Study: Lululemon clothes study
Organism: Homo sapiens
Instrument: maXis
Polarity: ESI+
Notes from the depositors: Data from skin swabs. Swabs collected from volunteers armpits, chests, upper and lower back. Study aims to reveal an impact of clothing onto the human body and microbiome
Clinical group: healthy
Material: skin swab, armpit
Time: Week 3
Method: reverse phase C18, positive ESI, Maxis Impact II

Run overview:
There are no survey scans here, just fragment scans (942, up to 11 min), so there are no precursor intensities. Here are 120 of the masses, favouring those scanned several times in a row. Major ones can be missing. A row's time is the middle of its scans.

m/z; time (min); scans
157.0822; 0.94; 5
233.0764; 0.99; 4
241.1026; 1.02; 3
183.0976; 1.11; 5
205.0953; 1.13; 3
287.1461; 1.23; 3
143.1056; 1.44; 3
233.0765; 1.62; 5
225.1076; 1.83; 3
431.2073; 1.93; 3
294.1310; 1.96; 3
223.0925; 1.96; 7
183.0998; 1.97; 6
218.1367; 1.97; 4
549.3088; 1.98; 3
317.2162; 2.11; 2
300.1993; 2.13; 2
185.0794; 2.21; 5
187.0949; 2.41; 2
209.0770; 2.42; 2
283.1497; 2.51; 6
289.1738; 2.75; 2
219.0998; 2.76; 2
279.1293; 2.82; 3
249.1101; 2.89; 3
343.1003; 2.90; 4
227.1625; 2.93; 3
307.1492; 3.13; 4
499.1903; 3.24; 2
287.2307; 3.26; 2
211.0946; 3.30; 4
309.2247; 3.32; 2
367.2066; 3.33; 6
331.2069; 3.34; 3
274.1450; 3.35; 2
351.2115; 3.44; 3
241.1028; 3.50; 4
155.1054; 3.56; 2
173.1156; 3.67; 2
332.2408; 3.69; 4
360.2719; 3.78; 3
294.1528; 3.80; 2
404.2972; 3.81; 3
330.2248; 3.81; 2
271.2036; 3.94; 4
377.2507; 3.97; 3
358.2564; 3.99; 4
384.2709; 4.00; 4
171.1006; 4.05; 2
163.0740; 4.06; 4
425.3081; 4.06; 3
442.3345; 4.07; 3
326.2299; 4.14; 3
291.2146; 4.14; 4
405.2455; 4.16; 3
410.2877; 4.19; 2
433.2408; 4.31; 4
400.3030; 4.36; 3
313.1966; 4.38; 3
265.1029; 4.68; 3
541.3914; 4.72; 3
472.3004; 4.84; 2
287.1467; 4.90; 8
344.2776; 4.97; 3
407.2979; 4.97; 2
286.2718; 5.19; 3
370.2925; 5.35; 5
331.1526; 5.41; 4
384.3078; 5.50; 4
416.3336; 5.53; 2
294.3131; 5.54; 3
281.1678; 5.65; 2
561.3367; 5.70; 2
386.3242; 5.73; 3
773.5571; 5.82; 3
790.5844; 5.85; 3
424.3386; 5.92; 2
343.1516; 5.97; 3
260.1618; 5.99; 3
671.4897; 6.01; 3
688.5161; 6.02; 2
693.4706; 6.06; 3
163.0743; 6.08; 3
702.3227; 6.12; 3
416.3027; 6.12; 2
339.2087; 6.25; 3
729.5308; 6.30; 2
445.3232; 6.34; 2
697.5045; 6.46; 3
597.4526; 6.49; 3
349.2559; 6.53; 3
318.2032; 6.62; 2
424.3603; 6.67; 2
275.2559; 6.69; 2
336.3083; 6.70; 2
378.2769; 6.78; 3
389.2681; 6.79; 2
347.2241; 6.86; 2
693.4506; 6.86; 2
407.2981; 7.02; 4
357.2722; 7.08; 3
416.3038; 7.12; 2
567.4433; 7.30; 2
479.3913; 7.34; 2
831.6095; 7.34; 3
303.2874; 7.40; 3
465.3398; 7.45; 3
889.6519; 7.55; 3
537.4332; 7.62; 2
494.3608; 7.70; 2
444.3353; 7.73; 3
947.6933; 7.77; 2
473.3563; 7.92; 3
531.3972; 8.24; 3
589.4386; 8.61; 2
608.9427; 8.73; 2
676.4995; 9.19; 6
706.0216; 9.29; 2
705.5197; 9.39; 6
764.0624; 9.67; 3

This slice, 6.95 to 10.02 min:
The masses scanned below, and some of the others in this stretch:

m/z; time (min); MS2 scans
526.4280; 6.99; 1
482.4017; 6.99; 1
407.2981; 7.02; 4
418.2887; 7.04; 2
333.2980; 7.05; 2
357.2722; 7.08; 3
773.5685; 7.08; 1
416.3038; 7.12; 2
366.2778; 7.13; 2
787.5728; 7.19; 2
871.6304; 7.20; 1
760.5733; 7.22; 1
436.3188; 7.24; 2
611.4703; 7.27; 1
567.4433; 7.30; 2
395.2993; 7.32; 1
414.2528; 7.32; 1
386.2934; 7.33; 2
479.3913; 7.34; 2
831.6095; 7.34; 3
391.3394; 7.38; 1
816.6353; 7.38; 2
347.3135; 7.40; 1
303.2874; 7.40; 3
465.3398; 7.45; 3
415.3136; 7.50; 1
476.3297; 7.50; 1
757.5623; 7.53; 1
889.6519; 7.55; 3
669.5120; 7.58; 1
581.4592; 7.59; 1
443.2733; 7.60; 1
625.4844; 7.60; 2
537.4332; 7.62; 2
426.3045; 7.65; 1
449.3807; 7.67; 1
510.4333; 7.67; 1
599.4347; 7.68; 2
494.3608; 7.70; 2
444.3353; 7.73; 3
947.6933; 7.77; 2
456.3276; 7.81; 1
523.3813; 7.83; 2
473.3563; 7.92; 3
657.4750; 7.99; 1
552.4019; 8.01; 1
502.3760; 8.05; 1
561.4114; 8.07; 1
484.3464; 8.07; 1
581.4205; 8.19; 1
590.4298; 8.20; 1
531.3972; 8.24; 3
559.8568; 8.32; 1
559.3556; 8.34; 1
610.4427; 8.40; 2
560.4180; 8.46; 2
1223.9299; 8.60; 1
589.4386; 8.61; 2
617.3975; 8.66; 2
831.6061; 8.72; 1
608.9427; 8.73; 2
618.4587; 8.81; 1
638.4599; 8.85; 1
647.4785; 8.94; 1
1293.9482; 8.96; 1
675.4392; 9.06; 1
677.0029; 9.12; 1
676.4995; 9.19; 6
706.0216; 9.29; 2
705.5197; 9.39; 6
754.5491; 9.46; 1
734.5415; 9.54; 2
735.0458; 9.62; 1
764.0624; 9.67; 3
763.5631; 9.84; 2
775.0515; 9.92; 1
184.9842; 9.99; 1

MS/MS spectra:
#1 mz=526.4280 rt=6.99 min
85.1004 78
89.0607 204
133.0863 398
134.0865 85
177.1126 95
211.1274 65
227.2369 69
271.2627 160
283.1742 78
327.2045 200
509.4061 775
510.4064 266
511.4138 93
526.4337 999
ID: The ion is C27H60NO8+. Estimated probability 0.92. Class: Organooxygen compounds.
Peaks:
- 85.1004: C6H13+
- 227.2369: C15H31O+
- 271.2627: C17H35O2+
- 283.1742: C12H27O7+
- 327.2045: C14H31O8+
- 509.4061: C27H57O8+ loss of NH3
- 510.4064: C26H56NO8+ loss of CH4
- 526.4337: precursor

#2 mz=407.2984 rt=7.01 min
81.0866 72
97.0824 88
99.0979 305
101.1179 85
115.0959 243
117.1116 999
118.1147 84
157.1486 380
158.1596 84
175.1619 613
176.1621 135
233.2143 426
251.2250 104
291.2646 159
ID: Tentative composition C21H43O7+. This scan alone may not settle the call. Some main peaks are unassigned, so the spectrum may be mixed.

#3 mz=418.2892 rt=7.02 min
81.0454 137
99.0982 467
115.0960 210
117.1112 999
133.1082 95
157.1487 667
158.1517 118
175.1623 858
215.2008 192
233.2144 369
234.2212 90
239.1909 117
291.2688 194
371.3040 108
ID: Fragments with one fitting formula: 115.0960 C4H11N4+, 81.0454 C4H5N2+.

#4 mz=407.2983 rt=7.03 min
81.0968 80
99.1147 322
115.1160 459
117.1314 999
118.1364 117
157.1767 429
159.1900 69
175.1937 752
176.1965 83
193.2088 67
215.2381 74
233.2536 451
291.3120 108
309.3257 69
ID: Tentative composition C21H43O7+. This scan alone may not settle the call. Some main peaks are unassigned, so the spectrum may be mixed.

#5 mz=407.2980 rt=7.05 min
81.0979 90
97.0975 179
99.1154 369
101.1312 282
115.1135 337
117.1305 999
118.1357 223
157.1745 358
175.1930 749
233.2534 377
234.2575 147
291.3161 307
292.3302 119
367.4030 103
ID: Tentative composition C21H43O7+. This scan alone may not settle the call. Some main peaks are unassigned, so the spectrum may be mixed.

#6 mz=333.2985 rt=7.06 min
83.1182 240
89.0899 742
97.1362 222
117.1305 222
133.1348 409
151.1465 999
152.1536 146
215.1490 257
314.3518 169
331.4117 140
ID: Tentative composition C19H41O4+. This scan alone may not settle the call. Some main peaks are unassigned, so the spectrum may be mixed.

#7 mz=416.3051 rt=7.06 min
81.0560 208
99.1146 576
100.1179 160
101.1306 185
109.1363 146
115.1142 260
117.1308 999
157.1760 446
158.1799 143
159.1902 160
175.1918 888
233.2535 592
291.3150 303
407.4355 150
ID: Fragments with one fitting formula: 101.1306 C7H17+.

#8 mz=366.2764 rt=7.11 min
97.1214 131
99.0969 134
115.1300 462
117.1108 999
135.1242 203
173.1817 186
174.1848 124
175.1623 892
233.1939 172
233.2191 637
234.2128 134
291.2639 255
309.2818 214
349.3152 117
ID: Fragments with one fitting formula: 174.1848 C10H24NO+.

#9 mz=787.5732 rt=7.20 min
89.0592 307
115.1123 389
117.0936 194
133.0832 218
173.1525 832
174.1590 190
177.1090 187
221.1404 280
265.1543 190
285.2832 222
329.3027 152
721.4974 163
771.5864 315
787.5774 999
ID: Tentative composition C40H83O14+. This scan alone may not settle the call.

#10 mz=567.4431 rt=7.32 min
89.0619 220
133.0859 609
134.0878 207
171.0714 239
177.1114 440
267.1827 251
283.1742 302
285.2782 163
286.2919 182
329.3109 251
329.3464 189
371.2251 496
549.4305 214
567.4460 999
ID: Tentative composition C30H63O9+. Estimated probability 0.65.
Structure candidates for C30H62O9 [M+H]+, most likely first:
- 0.43 CCCCCCCCCCCCCCOCCOCCOCCOCCOCCOCCOCCOCCO
- 0.04 CC(C)(C)OCCCCCCCCCCCCOCCOCCOCCOCCOCCOCCOCCO
- 0.53 other
Peaks:
- 133.0859: C6H13O3+
- 177.1114: C8H17O4+
- 267.1827: C12H27O6+
- 283.1742: C12H27O7+
- 285.2782: C18H37O2+
- 371.2251: C16H35O9+
- 549.4305: C30H61O8+ loss of H2O
- 567.4460: precursor

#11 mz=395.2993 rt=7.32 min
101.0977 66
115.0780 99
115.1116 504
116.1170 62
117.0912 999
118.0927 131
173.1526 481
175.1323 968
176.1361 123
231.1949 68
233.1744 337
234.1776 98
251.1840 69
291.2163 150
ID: C20H43O7+; most likely C20H42O7 as [M+H]+. No structure assigned. Estimated probability 0.95. Class: Organooxygen compounds.
Peaks:
- 101.0977: C6H13O+
- 115.1116: C7H15O+
- 117.0912: C6H13O2+
- 173.1526: C10H21O2+
- 175.1323: C9H19O3+
- 231.1949: C13H27O3+
- 233.1744: C12H25O4+
- 251.1840: C12H27O5+
- 291.2163: C15H31O5+

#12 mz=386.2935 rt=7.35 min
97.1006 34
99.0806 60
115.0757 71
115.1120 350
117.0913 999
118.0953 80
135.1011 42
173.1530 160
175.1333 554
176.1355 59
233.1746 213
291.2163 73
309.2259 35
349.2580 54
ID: Ranked ion formulas (unconfirmed): C21H40NO5+, score 0.22.

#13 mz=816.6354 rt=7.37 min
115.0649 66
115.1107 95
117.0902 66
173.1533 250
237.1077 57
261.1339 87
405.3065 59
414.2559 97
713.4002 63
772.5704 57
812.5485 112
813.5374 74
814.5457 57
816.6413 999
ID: Not annotated.

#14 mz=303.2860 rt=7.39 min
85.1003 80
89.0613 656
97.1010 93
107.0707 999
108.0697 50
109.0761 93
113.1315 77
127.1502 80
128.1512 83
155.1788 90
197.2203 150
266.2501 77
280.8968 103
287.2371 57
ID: Tentatively 2-(2-tetradecoxyethoxy)ethanol, CCCCCCCCCCCCCCOCCOCCO or a related isomer (C18H38O3, [M+H]+). Estimated probability 0.50.
Peaks:
- 85.1003: C6H13+
- 97.1010: C7H13+
- 107.0707: C4H11O3+
- 113.1315: C8H17+
- 155.1788: C11H23+

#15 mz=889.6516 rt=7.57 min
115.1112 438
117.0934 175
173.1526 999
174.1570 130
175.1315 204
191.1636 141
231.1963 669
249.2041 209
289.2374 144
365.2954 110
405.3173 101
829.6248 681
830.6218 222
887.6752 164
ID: Precursor loses C2H4O2 to 829.6248.

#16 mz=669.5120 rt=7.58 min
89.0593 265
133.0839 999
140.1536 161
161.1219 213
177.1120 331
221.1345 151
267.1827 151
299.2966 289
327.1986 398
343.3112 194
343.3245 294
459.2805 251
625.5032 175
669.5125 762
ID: Tentative composition C35H73O11+. Estimated probability 0.58.
Structure candidates for C35H72O11 [M+H]+, most likely first:
- 0.38 CCCCCCCCCCCCCCCOCCOCCOCCOCCOCCOCCOCCOCCOCCOCCO
- 0.62 other
Peaks:
- 89.0593: C4H9O2+
- 177.1120: C8H17O4+
- 221.1345: C17H17+
- 267.1827: C12H27O6+
- 299.2966: C19H39O2+
- 343.3245: C21H43O3+
- 459.2805: C20H43O11+
- 669.5125: precursor

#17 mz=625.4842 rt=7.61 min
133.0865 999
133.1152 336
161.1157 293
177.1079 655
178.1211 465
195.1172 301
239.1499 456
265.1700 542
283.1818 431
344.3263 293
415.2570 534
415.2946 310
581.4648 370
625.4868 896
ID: Tentative composition C33H69O10+. This ion alone may not settle the call.

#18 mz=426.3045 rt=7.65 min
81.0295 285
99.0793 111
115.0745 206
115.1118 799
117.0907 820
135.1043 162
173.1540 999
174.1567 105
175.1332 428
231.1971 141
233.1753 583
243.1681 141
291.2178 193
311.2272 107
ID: Tentative composition C20H44NO8+. This scan alone may not settle the call. Estimated probability 0.81.
Peaks:
- 99.0793: C6H11O+
- 115.0745: C6H11O2+
- 115.1118: C7H15O+
- 117.0907: C6H13O2+
- 173.1540: C10H21O2+
- 175.1332: C9H19O3+
- 231.1971: C13H27O3+
- 233.1753: C12H25O4+
- 291.2178: C15H31O5+

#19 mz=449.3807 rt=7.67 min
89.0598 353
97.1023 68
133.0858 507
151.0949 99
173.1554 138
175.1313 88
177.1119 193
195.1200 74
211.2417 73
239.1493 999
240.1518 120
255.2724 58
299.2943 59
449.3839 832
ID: Tentatively CCCCCCCCCCCCCCCOCCOCCOCCOCCOCCO or a related isomer (C25H52O6, [M+H]+). Estimated probability 0.55. Class: Organooxygen compounds.
Peaks:
- 97.1023: C7H13+
- 151.0949: C6H15O4+
- 173.1554: C10H21O2+
- 175.1313: C9H19O3+
- 211.2417: C15H31+
- 239.1493: C10H23O6+
- 299.2943: C19H39O2+
- 449.3839: precursor

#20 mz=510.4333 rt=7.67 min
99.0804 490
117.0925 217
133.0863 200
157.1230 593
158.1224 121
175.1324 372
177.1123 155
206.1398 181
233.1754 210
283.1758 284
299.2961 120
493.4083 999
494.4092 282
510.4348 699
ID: Tentatively CCCCCCCCCCCCCCCOCCOCCOCCOCCOCCOCCO or a related isomer (C27H56O7, [M+NH4]+). Estimated probability 0.56. Class: Organooxygen compounds. This scan alone may not settle the call.
Peaks:
- 99.0804: C6H11O+
- 117.0925: C6H13O2+
- 157.1230: C9H17O2+
- 175.1324: C9H19O3+
- 206.1398: C9H20NO4+
- 233.1754: C12H25O4+
- 283.1758: C12H27O7+
- 493.4083: C27H57O7+ loss of NH3
- 510.4348: precursor

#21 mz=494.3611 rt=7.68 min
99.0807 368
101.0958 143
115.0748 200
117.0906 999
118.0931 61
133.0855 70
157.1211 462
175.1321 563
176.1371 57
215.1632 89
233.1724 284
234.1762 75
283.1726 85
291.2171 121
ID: Ranked ion formulas (unconfirmed): C25H53NO6P+, score 0.43.

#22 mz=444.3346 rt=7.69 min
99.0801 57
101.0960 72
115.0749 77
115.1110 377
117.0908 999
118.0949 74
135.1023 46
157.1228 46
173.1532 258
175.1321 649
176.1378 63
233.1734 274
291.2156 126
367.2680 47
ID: Ranked ion formulas (unconfirmed): C24H46NO6+, score 0.26.

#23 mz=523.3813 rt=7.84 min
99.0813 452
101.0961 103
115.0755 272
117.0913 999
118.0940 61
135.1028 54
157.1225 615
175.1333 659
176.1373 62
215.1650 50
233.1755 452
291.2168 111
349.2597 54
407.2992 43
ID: C27H55O9+; most likely C27H54O9 as [M+H]+. No structure assigned. Estimated probability 0.87. Class: Organooxygen compounds.
Peaks:
- 99.0813: C6H11O+
- 101.0961: C6H13O+
- 115.0755: C6H11O2+
- 117.0913: C6H13O2+
- 135.1028: C6H15O3+
- 157.1225: C9H17O2+
- 175.1333: C9H19O3+
- 215.1650: C12H23O3+
- 233.1755: C12H25O4+
- 291.2168: C15H31O5+
- 349.2597: C18H37O6+
- 407.2992: C21H43O7+

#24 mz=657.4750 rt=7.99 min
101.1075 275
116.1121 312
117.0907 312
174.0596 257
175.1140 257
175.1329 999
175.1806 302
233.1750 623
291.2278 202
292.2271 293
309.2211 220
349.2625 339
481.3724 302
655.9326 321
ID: Likely PPG (11), CC(O)COC(C)COC(C)COC(C)COC(C)COC(C)COC(C)COC(C)COC(C)COC(C)COC(C)CO (C33H68O12, [M+H]+). Estimated probability 0.78.
Structure candidates for C33H68O12 [M+H]+, most likely first:
- 0.78 PPG (11), CC(O)COC(C)COC(C)COC(C)COC(C)COC(C)COC(C)COC(C)COC(C)COC(C)COC(C)CO
- 0.22 other
Peaks:
- 117.0907: C6H13O2+
- 175.1329: C9H19O3+
- 233.1750: C12H25O4+
- 309.2211: C22H29O+
- 349.2625: C18H37O6+
- 481.3724: C25H53O8+

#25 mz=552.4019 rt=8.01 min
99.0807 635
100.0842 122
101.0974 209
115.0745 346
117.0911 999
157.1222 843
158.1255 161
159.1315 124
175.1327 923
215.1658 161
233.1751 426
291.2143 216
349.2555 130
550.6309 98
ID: Ranked ion formulas (unconfirmed): C28H59NO7P+, score 0.44; C35H54NO4+, score 0.41; C30H54N3O6+, score 0.11.

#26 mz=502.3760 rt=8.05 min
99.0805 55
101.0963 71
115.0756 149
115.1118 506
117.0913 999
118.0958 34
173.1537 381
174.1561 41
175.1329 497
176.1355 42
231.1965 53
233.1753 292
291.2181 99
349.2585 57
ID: Ranked ion formulas (unconfirmed): C27H52NO7+, score 0.24.

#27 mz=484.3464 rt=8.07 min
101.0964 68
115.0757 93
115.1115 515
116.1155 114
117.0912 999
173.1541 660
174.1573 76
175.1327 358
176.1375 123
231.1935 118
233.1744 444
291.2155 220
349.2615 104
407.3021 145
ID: C23H50NO9+; most likely C23H46O9 as [M+NH4]+. No structure assigned. This scan alone may not settle the call. Estimated probability 0.73.
Peaks:
- 101.0964: C6H13O+
- 115.0757: C6H11O2+
- 115.1115: C7H15O+
- 117.0912: C6H13O2+
- 173.1541: C10H21O2+
- 175.1327: C9H19O3+
- 231.1935: C13H27O3+
- 233.1744: C12H25O4+
- 291.2155: C15H31O5+
- 407.3021: C21H43O7+ loss of C2H7NO2

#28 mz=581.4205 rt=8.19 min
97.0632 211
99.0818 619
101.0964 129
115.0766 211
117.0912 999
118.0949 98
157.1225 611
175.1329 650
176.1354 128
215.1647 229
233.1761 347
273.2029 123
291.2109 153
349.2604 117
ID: C30H61O10+; most likely C30H60O10 as [M+H]+. No structure assigned. Estimated probability 0.87.
Structure candidates, most likely first:
- 0.08 PPG (10), CC(O)COC(C)COC(C)COC(C)COC(C)COC(C)COC(C)COC(C)COC(C)COC(C)CO as [M+H-H2O]+
- 0.03 1,5,9,13,17,21,25,29,33,37-decaoxacyclotetracontane, C1COCCCOCCCOCCCOCCCOCCCOCCCOCCCOCCCOCCCOC1 as [M+H]+
- 0.89 other
Peaks:
- 97.0632: C6H9O+
- 99.0818: C6H11O+
- 101.0964: C6H13O+
- 115.0766: C6H11O2+
- 117.0912: C6H13O2+
- 157.1225: C9H17O2+
- 175.1329: C9H19O3+
- 215.1647: C12H23O3+
- 233.1761: C12H25O4+
- 273.2029: C15H29O4+
- 291.2109: C22H27+
- 349.2604: C18H37O6+

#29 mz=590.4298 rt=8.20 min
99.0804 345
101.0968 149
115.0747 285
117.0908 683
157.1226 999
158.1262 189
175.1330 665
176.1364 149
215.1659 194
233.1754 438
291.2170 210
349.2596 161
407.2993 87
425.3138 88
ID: Ranked ion formulas (unconfirmed): C37H56N3O3+, score 0.08.

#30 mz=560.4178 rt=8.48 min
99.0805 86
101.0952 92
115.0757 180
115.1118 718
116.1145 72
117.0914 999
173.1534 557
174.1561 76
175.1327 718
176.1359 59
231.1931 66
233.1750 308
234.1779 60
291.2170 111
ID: Ranked ion formulas (unconfirmed): C30H58NO8+, score 0.23.

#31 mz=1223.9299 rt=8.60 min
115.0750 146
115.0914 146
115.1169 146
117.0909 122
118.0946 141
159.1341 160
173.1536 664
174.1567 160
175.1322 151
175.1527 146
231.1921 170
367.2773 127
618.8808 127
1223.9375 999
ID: No confident match or formula.

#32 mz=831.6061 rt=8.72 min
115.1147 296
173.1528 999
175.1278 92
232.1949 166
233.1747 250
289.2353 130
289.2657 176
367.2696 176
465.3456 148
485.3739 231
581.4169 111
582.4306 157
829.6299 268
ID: Tentative composition C42H87O15+. This scan alone may not settle the call. Estimated probability 0.73.
Structure candidates for C42H86O15 [M+H]+, most likely first:
- 0.27 CC(O)COC(C)COC(C)COC(C)COC(C)COC(C)COC(C)COC(C)COC(C)COC(C)COC(C)COC(C)COC(C)COC(C)CO
- 0.73 other
Peaks:
- 173.1528: C10H21O2+
- 233.1747: C12H25O4+
- 289.2353: C16H33O4+
- 367.2696: C18H39O7+
- 465.3456: C24H49O8+

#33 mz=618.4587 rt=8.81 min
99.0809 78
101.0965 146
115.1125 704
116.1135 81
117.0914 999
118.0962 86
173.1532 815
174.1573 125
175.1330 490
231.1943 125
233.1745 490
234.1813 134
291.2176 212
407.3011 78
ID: Ranked ion formulas (unconfirmed): C33H64NO9+, score 0.42.

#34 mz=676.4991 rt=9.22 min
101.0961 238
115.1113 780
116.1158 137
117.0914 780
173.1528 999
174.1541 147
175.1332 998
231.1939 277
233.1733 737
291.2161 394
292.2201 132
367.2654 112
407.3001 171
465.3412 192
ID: No confident match or formula.

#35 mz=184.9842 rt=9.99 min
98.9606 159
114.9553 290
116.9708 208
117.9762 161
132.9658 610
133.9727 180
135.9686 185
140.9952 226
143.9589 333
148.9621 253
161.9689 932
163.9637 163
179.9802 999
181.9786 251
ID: Reads as inorganic or metal-containing ion. This scan alone may not settle the call. Estimated probability 0.78.

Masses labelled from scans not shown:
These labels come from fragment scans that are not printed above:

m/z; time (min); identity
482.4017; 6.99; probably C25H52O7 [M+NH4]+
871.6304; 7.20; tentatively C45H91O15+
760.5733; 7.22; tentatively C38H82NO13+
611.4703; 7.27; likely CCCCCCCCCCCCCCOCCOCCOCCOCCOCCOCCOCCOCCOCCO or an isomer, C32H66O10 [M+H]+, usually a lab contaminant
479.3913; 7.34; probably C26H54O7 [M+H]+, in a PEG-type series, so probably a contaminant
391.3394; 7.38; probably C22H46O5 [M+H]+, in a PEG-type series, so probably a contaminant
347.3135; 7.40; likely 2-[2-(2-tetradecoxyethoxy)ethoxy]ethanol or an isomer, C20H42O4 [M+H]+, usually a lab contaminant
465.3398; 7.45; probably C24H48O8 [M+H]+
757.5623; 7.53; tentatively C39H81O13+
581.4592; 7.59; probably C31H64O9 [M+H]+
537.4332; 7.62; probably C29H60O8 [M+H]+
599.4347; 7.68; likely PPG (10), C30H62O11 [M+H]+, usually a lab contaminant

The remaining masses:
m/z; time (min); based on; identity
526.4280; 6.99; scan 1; C27H60NO8+
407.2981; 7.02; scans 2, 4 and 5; tentatively C21H43O7+ (the spectrum may be mixed)
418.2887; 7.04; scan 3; unassigned
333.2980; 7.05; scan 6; tentatively C19H41O4+ (the spectrum may be mixed)
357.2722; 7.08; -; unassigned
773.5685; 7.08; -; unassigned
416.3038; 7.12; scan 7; unassigned
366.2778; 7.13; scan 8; unassigned
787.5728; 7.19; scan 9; tentatively C40H83O14+
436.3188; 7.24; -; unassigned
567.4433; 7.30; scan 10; tentatively C30H63O9+, in a PEG-type series, so probably a contaminant
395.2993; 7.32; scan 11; probably C20H42O7 [M+H]+
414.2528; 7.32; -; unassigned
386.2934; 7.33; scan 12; unassigned
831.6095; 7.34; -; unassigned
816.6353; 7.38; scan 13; unassigned
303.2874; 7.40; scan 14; tentatively 2-(2-tetradecoxyethoxy)ethanol or an isomer, C18H38O3 [M+H]+, usually a lab contaminant
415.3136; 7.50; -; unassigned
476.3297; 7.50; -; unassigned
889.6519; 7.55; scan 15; unassigned
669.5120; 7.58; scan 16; tentatively C35H73O11+
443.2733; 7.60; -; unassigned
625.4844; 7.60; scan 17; tentatively C33H69O10+
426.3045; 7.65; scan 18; tentatively C20H44NO8+
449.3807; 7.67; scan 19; tentatively CCCCCCCCCCCCCCCOCCOCCOCCOCCOCCO or an isomer, C25H52O6 [M+H]+, usually a lab contaminant
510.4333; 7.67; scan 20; tentatively CCCCCCCCCCCCCCCOCCOCCOCCOCCOCCOCCO or an isomer, C27H56O7 [M+NH4]+, usually a lab contaminant
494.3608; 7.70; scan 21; unassigned
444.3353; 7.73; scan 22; unassigned
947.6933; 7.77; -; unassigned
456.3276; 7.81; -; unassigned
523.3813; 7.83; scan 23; probably C27H54O9 [M+H]+
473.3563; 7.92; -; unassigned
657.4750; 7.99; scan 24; likely PPG (11), C33H68O12 [M+H]+, usually a lab contaminant
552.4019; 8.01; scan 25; unassigned
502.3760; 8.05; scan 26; unassigned
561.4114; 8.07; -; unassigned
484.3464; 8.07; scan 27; probably C23H46O9 [M+NH4]+
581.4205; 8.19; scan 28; probably C30H60O10 [M+H]+
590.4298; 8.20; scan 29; unassigned
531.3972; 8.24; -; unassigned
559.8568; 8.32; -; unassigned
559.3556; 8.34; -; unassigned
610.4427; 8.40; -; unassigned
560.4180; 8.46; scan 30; unassigned
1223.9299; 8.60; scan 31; unassigned
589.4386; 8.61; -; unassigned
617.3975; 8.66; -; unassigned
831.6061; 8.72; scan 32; tentatively C42H87O15+
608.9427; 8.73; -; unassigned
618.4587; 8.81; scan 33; unassigned
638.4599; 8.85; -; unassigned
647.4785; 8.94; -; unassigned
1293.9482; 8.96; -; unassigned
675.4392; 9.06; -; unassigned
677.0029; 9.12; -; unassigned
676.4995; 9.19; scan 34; unassigned
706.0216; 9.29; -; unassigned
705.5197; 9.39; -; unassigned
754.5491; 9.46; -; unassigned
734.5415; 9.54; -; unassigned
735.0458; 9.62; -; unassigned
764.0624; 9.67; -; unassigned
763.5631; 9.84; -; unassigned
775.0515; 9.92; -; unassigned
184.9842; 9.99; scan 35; probably an inorganic or metal-containing ion